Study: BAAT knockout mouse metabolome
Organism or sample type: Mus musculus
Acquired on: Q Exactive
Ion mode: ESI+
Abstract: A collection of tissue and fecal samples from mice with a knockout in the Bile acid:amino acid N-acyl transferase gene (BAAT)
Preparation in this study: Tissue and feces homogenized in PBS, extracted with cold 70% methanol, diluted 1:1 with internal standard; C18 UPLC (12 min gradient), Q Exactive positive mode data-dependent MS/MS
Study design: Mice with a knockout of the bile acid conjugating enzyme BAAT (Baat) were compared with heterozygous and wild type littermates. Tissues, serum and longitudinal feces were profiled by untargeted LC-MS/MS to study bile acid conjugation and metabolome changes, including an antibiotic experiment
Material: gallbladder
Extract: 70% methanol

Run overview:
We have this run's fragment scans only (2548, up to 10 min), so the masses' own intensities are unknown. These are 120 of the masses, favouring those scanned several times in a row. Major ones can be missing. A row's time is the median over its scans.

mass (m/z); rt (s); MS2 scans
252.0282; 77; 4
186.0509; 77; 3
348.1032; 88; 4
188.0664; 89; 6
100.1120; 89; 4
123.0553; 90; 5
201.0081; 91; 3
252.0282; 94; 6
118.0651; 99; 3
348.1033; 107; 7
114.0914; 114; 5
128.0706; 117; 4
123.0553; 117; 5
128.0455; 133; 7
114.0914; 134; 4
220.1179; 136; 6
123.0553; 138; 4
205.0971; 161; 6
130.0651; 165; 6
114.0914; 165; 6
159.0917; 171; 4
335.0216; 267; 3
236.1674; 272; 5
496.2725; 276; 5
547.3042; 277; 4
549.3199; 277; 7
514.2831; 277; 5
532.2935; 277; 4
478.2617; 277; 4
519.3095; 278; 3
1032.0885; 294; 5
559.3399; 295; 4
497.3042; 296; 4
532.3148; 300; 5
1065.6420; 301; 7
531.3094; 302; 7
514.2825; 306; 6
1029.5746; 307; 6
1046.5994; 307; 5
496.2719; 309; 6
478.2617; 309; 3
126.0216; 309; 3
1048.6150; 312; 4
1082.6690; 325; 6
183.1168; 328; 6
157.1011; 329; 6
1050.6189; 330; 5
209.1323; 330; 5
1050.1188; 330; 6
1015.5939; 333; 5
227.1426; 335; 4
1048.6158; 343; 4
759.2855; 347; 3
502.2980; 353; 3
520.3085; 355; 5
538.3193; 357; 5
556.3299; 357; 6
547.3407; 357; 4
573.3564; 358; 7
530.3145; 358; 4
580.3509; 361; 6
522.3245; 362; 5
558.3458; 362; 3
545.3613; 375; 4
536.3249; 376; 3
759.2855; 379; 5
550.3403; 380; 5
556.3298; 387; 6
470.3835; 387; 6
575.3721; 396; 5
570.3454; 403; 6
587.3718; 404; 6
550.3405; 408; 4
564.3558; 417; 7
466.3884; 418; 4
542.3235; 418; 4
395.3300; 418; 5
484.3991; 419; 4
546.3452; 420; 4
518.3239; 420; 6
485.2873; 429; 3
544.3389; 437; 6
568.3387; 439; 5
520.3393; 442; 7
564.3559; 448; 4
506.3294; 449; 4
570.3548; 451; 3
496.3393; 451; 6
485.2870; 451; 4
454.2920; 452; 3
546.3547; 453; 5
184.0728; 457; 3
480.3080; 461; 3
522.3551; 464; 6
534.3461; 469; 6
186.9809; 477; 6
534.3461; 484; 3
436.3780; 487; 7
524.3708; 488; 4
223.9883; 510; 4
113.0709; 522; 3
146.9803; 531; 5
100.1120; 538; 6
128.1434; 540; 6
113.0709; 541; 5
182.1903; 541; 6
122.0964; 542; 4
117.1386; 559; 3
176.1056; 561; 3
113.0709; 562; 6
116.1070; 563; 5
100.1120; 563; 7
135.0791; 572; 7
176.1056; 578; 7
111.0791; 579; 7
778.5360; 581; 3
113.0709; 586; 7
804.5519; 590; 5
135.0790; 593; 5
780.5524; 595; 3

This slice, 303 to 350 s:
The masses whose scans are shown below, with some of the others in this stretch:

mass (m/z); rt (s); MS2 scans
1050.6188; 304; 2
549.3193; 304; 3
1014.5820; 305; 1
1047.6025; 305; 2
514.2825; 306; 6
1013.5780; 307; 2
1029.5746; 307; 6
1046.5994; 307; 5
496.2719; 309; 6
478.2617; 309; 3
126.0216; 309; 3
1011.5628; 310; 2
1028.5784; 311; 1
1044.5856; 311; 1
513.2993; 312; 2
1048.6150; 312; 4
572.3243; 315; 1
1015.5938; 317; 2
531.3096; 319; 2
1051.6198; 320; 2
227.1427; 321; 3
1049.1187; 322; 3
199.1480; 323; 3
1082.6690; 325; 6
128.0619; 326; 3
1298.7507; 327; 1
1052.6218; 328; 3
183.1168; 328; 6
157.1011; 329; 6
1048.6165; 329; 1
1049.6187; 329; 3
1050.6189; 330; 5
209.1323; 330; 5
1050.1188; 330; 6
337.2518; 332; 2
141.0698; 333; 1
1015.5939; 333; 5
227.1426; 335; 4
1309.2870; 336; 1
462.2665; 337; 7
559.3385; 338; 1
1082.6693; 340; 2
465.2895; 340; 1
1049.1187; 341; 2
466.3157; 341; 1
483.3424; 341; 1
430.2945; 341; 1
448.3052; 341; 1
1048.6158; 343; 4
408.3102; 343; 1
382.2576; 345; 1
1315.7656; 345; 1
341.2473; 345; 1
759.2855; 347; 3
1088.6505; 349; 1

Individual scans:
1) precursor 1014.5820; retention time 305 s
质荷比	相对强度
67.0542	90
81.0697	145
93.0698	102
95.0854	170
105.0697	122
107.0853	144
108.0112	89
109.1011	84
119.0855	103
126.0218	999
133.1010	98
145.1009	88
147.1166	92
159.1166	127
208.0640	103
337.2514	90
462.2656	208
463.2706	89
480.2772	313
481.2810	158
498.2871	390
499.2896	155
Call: Fragments with one fitting formula: 159.1166 C12H15+, 147.1166 C11H15+, 145.1009 C11H13+, 133.1010 C10H13+, 119.0855 C9H11+, 109.1011 C8H13+, 107.0853 C8H11+, 105.0697 C8H9+, 95.0854 C7H11+, 93.0698 C7H9+, 81.0697 C6H9+, 67.0542 C5H7+. Formula: undetermined. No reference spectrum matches.

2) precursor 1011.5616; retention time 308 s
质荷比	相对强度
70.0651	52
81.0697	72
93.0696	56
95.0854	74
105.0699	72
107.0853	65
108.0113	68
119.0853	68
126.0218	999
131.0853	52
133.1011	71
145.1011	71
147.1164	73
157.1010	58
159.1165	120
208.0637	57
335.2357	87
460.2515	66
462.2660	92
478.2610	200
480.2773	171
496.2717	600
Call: Fragments with one fitting formula: 159.1165 C12H15+, 157.1010 C12H13+, 147.1164 C11H15+, 145.1011 C11H13+, 133.1011 C10H13+, 131.0853 C10H11+, 119.0853 C9H11+, 107.0853 C8H11+, 105.0699 C8H9+, 95.0854 C7H11+, 93.0696 C7H9+, 81.0697 C6H9+, 70.0651 C4H8N+. Formula: undetermined. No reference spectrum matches.

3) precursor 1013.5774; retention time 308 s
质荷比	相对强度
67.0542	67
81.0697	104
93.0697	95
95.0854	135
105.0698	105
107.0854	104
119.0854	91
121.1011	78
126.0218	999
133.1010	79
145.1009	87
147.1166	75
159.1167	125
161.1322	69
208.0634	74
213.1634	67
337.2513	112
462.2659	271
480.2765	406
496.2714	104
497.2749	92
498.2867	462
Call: Best ion formula, uncertain: C52H89N2O13S2+. Another ion of the same compound would help confirm this. Confidence 0.89.
Peak formulas, by exact mass: 462.2659 = C26H40NO4S+; 213.1634 = C16H21+; 208.0634 = C7H14NO4S+; 161.1322 = C12H17+; 159.1167 = C12H15+; 147.1166 = C11H15+; 145.1009 = C11H13+; 133.1010 = C10H13+; 126.0218 = C2H8NO3S+; 121.1011 = C9H13+; 119.0854 = C9H11+; 107.0854 = C8H11+; 105.0698 = C8H9+; 95.0854 = C7H11+; 93.0697 = C7H9+; 81.0697 = C6H9+; 67.0542 = C5H7+

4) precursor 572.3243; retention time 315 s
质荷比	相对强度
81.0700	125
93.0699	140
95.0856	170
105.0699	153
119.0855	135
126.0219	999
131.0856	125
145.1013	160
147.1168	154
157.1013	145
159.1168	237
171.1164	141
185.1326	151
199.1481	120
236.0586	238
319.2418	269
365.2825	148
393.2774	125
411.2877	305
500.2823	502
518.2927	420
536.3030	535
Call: Best ion formula, uncertain: C29H50NO8S+. Confidence 0.69.
Peak formulas, by exact mass: 536.3030 = C29H46NO6S+ loss of 2 H2O; 518.2927 = C29H44NO5S+ loss of 3 H2O; 500.2823 = C29H42NO4S+; 411.2877 = C27H39O3+; 393.2774 = C27H37O2+; 365.2825 = C26H37O+; 236.0586 = C8H14NO5S+; 199.1481 = C15H19+; 185.1326 = C14H17+; 171.1164 = C13H15+; 159.1168 = C12H15+; 157.1013 = C12H13+; 147.1168 = C11H15+; 145.1013 = C11H13+; 131.0856 = C10H11+; 126.0219 = C2H8NO3S+; 119.0855 = C9H11+; 105.0699 = C8H9+; 95.0856 = C7H11+; 93.0699 = C7H9+; 81.0700 = C6H9+

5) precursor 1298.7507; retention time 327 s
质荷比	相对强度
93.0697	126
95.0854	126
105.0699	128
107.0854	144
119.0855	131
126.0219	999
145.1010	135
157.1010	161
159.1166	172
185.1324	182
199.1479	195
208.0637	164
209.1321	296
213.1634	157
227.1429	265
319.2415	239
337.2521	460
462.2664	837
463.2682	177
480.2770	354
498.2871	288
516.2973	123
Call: Fragments with one fitting formula: 159.1166 C12H15+, 157.1010 C12H13+, 145.1010 C11H13+, 119.0855 C9H11+, 107.0854 C8H11+, 105.0699 C8H9+, 95.0854 C7H11+, 93.0697 C7H9+. Formula: undetermined. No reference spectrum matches.

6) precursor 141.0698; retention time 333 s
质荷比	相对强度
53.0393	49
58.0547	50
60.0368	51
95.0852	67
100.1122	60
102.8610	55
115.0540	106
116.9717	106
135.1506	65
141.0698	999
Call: Best ion formula, uncertain: C11H9+.

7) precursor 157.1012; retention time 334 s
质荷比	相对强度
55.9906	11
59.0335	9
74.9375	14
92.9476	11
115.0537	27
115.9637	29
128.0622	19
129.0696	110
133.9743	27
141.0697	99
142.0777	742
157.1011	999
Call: Ion formula C12H13+; adduct and structure open. Confidence 1.00.
Peak formulas, by exact mass: 157.1011 = precursor; 142.0777 = C11H10+•; 141.0697 = C11H9+ loss of CH4; 129.0696 = C10H9+ loss of C2H4

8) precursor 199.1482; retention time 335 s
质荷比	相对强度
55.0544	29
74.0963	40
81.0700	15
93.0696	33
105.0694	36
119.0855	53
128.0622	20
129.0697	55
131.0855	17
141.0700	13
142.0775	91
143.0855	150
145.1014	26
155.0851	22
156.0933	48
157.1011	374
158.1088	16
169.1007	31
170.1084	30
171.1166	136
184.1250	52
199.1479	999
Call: Ion formula C15H19+; adduct and structure open. Confidence 1.00.
Peak formulas, by exact mass: 199.1479 = precursor; 184.1250 = C14H16+•; 171.1166 = C13H15+ loss of C2H4; 169.1007 = C13H13+ loss of C2H6; 157.1011 = C12H13+ loss of C3H6; 156.0933 = C12H12+•; 155.0851 = C12H11+ loss of C3H8; 145.1014 = C11H13+ loss of C4H6; 143.0855 = C11H11+ loss of C4H8; 142.0775 = C11H10+•; 131.0855 = C10H11+ loss of C5H8; 129.0697 = C10H9+ loss of C5H10; 119.0855 = C9H11+ loss of C6H8; 105.0694 = C8H9+ loss of C7H10; 93.0696 = C7H9+; 55.0544 = C4H7+

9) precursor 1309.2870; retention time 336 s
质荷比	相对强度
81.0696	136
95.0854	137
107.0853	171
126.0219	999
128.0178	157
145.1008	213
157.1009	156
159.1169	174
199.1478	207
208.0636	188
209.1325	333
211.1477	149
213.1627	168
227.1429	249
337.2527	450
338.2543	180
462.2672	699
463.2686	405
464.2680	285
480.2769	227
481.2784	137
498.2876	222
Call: Fragments with one fitting formula: 159.1169 C12H15+, 157.1009 C12H13+, 145.1008 C11H13+, 107.0853 C8H11+, 95.0854 C7H11+, 81.0696 C6H9+. Formula: undetermined. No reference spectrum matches.

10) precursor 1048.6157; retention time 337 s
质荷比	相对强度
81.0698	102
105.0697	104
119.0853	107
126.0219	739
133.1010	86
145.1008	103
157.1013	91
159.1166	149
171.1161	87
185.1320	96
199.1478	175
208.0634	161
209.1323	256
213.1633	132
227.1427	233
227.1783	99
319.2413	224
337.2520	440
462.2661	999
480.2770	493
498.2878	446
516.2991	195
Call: Ion formula C52H94N3O14S2+; adduct and structure open. Another ion of the same compound would help confirm this. Confidence 0.95.
Peak formulas, by exact mass: 480.2770 = C26H42NO5S+; 227.1783 = C17H23+; 227.1427 = C16H19O+; 213.1633 = C16H21+; 208.0634 = C7H14NO4S+; 199.1478 = C15H19+; 185.1320 = C14H17+; 171.1161 = C13H15+; 159.1166 = C12H15+; 157.1013 = C12H13+; 145.1008 = C11H13+; 133.1010 = C10H13+; 126.0219 = C2H8NO3S+; 119.0853 = C9H11+; 105.0697 = C8H9+; 81.0698 = C6H9+

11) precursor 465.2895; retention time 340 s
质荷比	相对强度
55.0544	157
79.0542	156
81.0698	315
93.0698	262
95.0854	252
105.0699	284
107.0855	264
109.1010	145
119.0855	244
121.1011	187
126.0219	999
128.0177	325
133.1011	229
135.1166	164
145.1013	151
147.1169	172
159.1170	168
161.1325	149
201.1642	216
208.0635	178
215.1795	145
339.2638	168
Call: Fragments with one fitting formula: 161.1325 C12H17+, 159.1170 C12H15+, 147.1169 C11H15+, 145.1013 C11H13+, 135.1166 C10H15+, 133.1011 C10H13+, 121.1011 C9H13+, 119.0855 C9H11+, 109.1010 C8H13+, 107.0855 C8H11+, 105.0699 C8H9+, 95.0854 C7H11+, 93.0698 C7H9+, 81.0698 C6H9+, 79.0542 C6H7+, 55.0544 C4H7+. Formula: undetermined. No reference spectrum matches.

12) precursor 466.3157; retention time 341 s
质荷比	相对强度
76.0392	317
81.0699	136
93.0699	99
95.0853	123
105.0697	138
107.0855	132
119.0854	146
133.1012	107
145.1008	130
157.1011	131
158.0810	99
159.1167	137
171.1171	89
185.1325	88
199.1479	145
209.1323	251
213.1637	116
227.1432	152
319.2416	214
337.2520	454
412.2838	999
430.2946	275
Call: [M+H]+ of glycocholic acid (C26H43NO6); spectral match. C12CC(O)C3(C)C(C(C)CCC(=O)NCC(=O)O)CCC3C1C(O)CC1CC(O)CCC12C.
Peak formulas, by exact mass: 430.2946 = C26H40NO4+ loss of 2 H2O; 412.2838 = C26H38NO3+ loss of 3 H2O; 337.2520 = C24H33O+; 319.2416 = C24H31+; 227.1432 = C16H19O+; 213.1637 = C16H21+; 209.1323 = C16H17+; 199.1479 = C15H19+; 185.1325 = C14H17+; 171.1171 = C13H15+; 159.1167 = C12H15+; 158.0810 = C7H12NO3+; 157.1011 = C12H13+; 145.1008 = C11H13+; 133.1012 = C10H13+; 119.0854 = C9H11+; 107.0855 = C8H11+; 105.0697 = C8H9+; 95.0853 = C7H11+; 93.0699 = C7H9+; 81.0699 = C6H9+; 76.0392 = C2H6NO2+

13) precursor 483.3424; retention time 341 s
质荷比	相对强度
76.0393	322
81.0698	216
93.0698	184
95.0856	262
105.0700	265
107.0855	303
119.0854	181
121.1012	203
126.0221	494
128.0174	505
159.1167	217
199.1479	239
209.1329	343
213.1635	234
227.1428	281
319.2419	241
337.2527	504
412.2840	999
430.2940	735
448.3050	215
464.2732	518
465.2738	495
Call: Comes out with scan 12, and the two masses fit one molecule, C26H43NO6, as [M+H]+ there and [M+NH4]+ here. glycocholic acid, CC(CCC(=O)NCC(=O)O)C1CCC2C3C(O)CC4CC(O)CCC4(C)C3CC(O)C12C or a close isomer (C26H43NO6, [M+NH4]+). Confidence 0.93. Class: Steroids and steroid derivatives.
Structure candidates for C26H43NO6 [M+NH4]+, most likely first: glycocholic acid, CC(CCC(=O)NCC(=O)O)C1CCC2C3C(O)CC4CC(O)CCC4(C)C3CC(O)C12C 0.09; glycohyocholic acid, CC(CCC(=O)NCC(=O)O)C1CCC2C3C(O)C(O)C4CC(O)CCC4(C)C3CCC12C 0.06; CC(CCC(=O)NCC(=O)O)C1CCC2C3(O)CCC4CC(O)CCC4(C)C3CC(O)C12C 0.05; something else 0.80
Peak formulas, by exact mass: 448.3050 = C26H42NO5+ loss of H2O + NH3; 430.2940 = C26H40NO4+ loss of 2 H2O + NH3; 412.2840 = C26H38NO3+; 337.2527 = C24H33O+; 319.2419 = C24H31+; 227.1428 = C16H19O+; 213.1635 = C16H21+; 209.1329 = C16H17+; 199.1479 = C15H19+; 159.1167 = C12H15+; 121.1012 = C9H13+; 119.0854 = C9H11+; 107.0855 = C8H11+; 105.0700 = C8H9+; 95.0856 = C7H11+; 93.0698 = C7H9+; 81.0698 = C6H9+; 76.0393 = C2H6NO2+

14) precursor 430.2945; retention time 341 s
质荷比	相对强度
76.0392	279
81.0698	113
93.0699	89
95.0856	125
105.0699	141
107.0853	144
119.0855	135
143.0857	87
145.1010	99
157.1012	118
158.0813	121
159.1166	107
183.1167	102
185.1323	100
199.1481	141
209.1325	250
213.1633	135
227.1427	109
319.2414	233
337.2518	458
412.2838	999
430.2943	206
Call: Appears at about the same time as scan 12, and together they fit one molecule, C26H43NO6, as [M+H]+ there and [M+H-2H2O]+ here. That would make the ion C26H40NO4+.
Peak formulas, by exact mass: 430.2943 = precursor; 412.2838 = C26H38NO3+ loss of H2O; 337.2518 = C24H33O+ loss of C2H7NO3; 319.2414 = C24H31+; 227.1427 = C16H19O+; 213.1633 = C16H21+; 209.1325 = C16H17+; 199.1481 = C15H19+; 185.1323 = C14H17+; 183.1167 = C14H15+; 159.1166 = C12H15+; 158.0813 = C7H12NO3+; 157.1012 = C12H13+; 145.1010 = C11H13+; 143.0857 = C11H11+; 119.0855 = C9H11+; 107.0853 = C8H11+; 105.0699 = C8H9+; 95.0856 = C7H11+; 93.0699 = C7H9+; 81.0698 = C6H9+; 76.0392 = C2H6NO2+

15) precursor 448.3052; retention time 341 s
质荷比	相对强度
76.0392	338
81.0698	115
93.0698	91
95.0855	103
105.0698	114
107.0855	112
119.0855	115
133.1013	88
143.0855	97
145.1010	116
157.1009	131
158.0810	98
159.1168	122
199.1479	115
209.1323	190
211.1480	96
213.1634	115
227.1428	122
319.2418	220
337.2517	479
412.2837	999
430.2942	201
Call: Elutes with scan 12, and together they fit one molecule, C26H43NO6, as [M+H]+ there and [M+H-H2O]+ here. So this ion is probably C26H42NO5+.
Peak formulas, by exact mass: 430.2942 = C26H40NO4+ loss of H2O; 412.2837 = C26H38NO3+ loss of 2 H2O; 337.2517 = C24H33O+; 319.2418 = C24H31+; 227.1428 = C16H19O+; 213.1634 = C16H21+; 211.1480 = C16H19+; 209.1323 = C16H17+; 199.1479 = C15H19+; 159.1168 = C12H15+; 158.0810 = C7H12NO3+; 157.1009 = C12H13+; 145.1010 = C11H13+; 143.0855 = C11H11+; 133.1013 = C10H13+; 119.0855 = C9H11+; 107.0855 = C8H11+; 105.0698 = C8H9+; 95.0855 = C7H11+; 93.0698 = C7H9+; 81.0698 = C6H9+; 76.0392 = C2H6NO2+

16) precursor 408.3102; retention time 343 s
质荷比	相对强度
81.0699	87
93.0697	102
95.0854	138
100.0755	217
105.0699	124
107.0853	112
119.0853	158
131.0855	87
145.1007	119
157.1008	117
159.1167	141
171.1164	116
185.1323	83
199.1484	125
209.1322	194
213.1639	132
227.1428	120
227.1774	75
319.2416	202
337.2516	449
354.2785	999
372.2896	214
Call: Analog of glycocholic acid (CC(CCC(=O)NCC(=O)O)C1CCC2C3C(O)CC4CC(O)CCC4(C)C3CC(O)C12C); mass difference -58.0055, -C2H2O2. So [M+H]+ of C24H41NO4. The formula is firmer than the structure.
Peak formulas, by exact mass: 372.2896 = C24H38NO2+ loss of 2 H2O; 354.2785 = C24H36NO+ loss of 3 H2O; 337.2516 = C24H33O+; 319.2416 = C24H31+; 213.1639 = C16H21+; 209.1322 = C16H17+; 199.1484 = C15H19+; 185.1323 = C14H17+; 171.1164 = C13H15+; 159.1167 = C12H15+; 157.1008 = C12H13+; 145.1007 = C11H13+; 131.0855 = C10H11+; 119.0853 = C9H11+; 107.0853 = C8H11+; 105.0699 = C8H9+; 100.0755 = C5H10NO+; 95.0854 = C7H11+; 93.0697 = C7H9+; 81.0699 = C6H9+

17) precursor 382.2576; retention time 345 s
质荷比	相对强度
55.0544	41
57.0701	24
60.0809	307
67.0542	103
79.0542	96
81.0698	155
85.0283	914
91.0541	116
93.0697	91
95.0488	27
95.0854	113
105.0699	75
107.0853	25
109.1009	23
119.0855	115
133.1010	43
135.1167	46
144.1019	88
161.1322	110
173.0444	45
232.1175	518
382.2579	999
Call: Fragments are those of a acylcarnitine. Mass fits CAR 14:3;O, C21H35NO5, as [M+H]+.
Peak formulas, by exact mass: 382.2579 = precursor; 232.1175 = C10H18NO5+; 173.0444 = C7H9O5+; 161.1322 = C12H17+; 144.1019 = C7H14NO2+; 135.1167 = C10H15+; 133.1010 = C10H13+; 119.0855 = C9H11+; 105.0699 = C8H9+; 95.0854 = C7H11+; 93.0697 = C7H9+; 91.0541 = C7H7+; 85.0283 = C4H5O2+; 81.0698 = C6H9+; 79.0542 = C6H7+; 67.0542 = C5H7+; 60.0809 = C3H10N+; 55.0544 = C4H7+

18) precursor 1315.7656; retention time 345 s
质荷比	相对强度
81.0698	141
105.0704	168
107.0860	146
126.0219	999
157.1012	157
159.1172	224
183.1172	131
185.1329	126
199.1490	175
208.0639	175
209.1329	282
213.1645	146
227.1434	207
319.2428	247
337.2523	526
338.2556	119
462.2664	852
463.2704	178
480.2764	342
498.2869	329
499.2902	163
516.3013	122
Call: Fragments with one fitting formula: 159.1172 C12H15+, 157.1012 C12H13+, 107.0860 C8H11+, 105.0704 C8H9+, 81.0698 C6H9+. Formula: undetermined. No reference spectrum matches.

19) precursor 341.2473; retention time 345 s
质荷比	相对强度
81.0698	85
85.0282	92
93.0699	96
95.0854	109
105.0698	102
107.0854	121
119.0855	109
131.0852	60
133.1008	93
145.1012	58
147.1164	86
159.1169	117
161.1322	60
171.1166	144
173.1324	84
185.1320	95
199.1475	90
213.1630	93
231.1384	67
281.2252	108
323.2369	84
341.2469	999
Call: Ion formula C23H33O2+; adduct and structure open. Confidence 1.00. Class: Steroids and steroid derivatives.
Peak formulas, by exact mass: 341.2469 = precursor; 323.2369 = C23H31O+ loss of H2O; 281.2252 = C21H29+ loss of C2H4O2; 231.1384 = C15H19O2+; 213.1630 = C16H21+; 199.1475 = C15H19+; 185.1320 = C14H17+; 173.1324 = C13H17+; 171.1166 = C13H15+; 161.1322 = C12H17+; 159.1169 = C12H15+; 147.1164 = C11H15+; 145.1012 = C11H13+; 133.1008 = C10H13+; 131.0852 = C10H11+; 119.0855 = C9H11+; 107.0854 = C8H11+; 105.0698 = C8H9+; 95.0854 = C7H11+; 93.0699 = C7H9+; 85.0282 = C4H5O2+; 81.0698 = C6H9+

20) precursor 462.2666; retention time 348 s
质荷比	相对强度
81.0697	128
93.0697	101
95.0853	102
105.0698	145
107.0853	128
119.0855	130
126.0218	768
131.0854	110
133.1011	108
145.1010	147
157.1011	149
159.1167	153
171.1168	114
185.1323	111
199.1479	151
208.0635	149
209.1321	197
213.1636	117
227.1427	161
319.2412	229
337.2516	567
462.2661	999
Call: Level 3: related to the [M+H-2H2O]+ ion of Taurocholic acid, CC(CCC(=O)NCCS(=O)(=O)O)C1CCC2C3C(O)CC4CC(O)CCC4(C)C3CC(O)C12C, with -H2O (-18.0106 Da). That gives C26H40NO4S+. The formula is firmer than the structure.
Peak formulas, by exact mass: 462.2661 = precursor; 337.2516 = C24H33O+; 319.2412 = C24H31+; 213.1636 = C16H21+; 209.1321 = C16H17+; 208.0635 = C7H14NO4S+; 199.1479 = C15H19+; 185.1323 = C14H17+; 171.1168 = C13H15+; 159.1167 = C12H15+; 157.1011 = C12H13+; 145.1010 = C11H13+; 133.1011 = C10H13+; 131.0854 = C10H11+; 126.0218 = C2H8NO3S+; 119.0855 = C9H11+; 107.0853 = C8H11+; 105.0698 = C8H9+; 95.0853 = C7H11+; 93.0697 = C7H9+; 81.0697 = C6H9+

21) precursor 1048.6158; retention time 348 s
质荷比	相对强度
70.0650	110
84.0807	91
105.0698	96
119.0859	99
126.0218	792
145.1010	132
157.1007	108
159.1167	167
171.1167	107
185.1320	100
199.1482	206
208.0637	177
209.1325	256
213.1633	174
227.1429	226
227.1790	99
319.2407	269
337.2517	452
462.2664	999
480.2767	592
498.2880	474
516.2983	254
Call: Ion formula C52H94N3O14S2+; adduct and structure open. Another ion of the same compound would help confirm this. Confidence 0.97.
Peak formulas, by exact mass: 227.1790 = C17H23+; 227.1429 = C16H19O+; 213.1633 = C16H21+; 208.0637 = C7H14NO4S+; 199.1482 = C15H19+; 185.1320 = C14H17+; 171.1167 = C13H15+; 159.1167 = C12H15+; 157.1007 = C12H13+; 145.1010 = C11H13+; 126.0218 = C2H8NO3S+; 119.0859 = C9H11+; 105.0698 = C8H9+; 84.0807 = C5H10N+; 70.0650 = C4H8N+

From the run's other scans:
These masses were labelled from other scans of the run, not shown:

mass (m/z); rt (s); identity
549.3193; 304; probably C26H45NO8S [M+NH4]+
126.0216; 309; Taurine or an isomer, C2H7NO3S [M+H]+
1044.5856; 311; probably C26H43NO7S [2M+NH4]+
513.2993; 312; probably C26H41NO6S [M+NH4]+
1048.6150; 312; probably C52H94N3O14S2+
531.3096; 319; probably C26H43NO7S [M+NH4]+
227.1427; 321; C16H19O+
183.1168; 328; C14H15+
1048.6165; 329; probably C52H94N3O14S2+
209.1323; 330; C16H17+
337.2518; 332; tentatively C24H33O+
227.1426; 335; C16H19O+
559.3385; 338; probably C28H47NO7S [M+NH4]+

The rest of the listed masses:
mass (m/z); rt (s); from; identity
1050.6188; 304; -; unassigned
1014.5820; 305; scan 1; unassigned
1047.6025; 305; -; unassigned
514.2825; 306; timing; probably [M+H-H2O]+ of the molecule that gives 549.3193 (C26H45NO8S)
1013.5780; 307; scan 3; tentatively C52H89N2O13S2+
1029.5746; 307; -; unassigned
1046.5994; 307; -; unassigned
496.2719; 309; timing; probably [M+H]+ of the molecule that gives 513.2993 (C26H41NO6S)
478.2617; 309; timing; probably [M+H-H2O]+ of the molecule that gives 513.2993 (C26H41NO6S)
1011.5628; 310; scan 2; unassigned
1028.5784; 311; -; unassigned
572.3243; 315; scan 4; tentatively C29H50NO8S+
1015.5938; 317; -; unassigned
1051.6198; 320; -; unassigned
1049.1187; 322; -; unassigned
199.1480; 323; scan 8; C15H19+
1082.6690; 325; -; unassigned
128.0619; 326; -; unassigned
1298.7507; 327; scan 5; unassigned
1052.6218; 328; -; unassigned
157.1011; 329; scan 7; C12H13+
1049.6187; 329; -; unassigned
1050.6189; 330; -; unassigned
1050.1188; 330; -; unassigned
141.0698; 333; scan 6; tentatively C11H9+
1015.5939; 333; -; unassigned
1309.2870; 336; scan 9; unassigned
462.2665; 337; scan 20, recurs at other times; C26H40NO4S+ (perhaps background, or a peak's tail)
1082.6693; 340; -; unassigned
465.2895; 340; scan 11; unassigned
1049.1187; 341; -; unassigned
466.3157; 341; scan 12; putatively glycocholic acid, C26H43NO6 [M+H]+
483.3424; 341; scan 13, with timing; probably [M+NH4]+ of the molecule that gives 466.3157 (putatively glycocholic acid)
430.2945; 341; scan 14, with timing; probably [M+H-2H2O]+ of the molecule that gives 466.3157 (putatively glycocholic acid)
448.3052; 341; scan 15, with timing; probably [M+H-H2O]+ of the molecule that gives 466.3157 (putatively glycocholic acid)
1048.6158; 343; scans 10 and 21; probably C52H94N3O14S2+
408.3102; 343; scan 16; probably C24H41NO4 [M+H]+
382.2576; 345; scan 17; CAR 14:3;O, C21H35NO5 [M+H]+
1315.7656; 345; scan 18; unassigned
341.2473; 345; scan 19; C23H33O2+
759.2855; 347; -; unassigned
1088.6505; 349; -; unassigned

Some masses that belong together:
- At 304 s, 2 masses probably come from one molecule, C26H45NO8S: 549.3193 [M+NH4]+ and 514.2825 [M+H-H2O]+.
- At 312 s, 3 masses probably come from one molecule, C26H41NO6S: 513.2993 [M+NH4]+, 496.2719 [M+H]+ and 478.2617 [M+H-H2O]+.
- At 341 s, 4 masses probably come from one molecule, putatively glycocholic acid (C26H43NO6): 466.3157 [M+H]+, 483.3424 [M+NH4]+, 448.3052 [M+H-H2O]+ and 430.2945 [M+H-2H2O]+.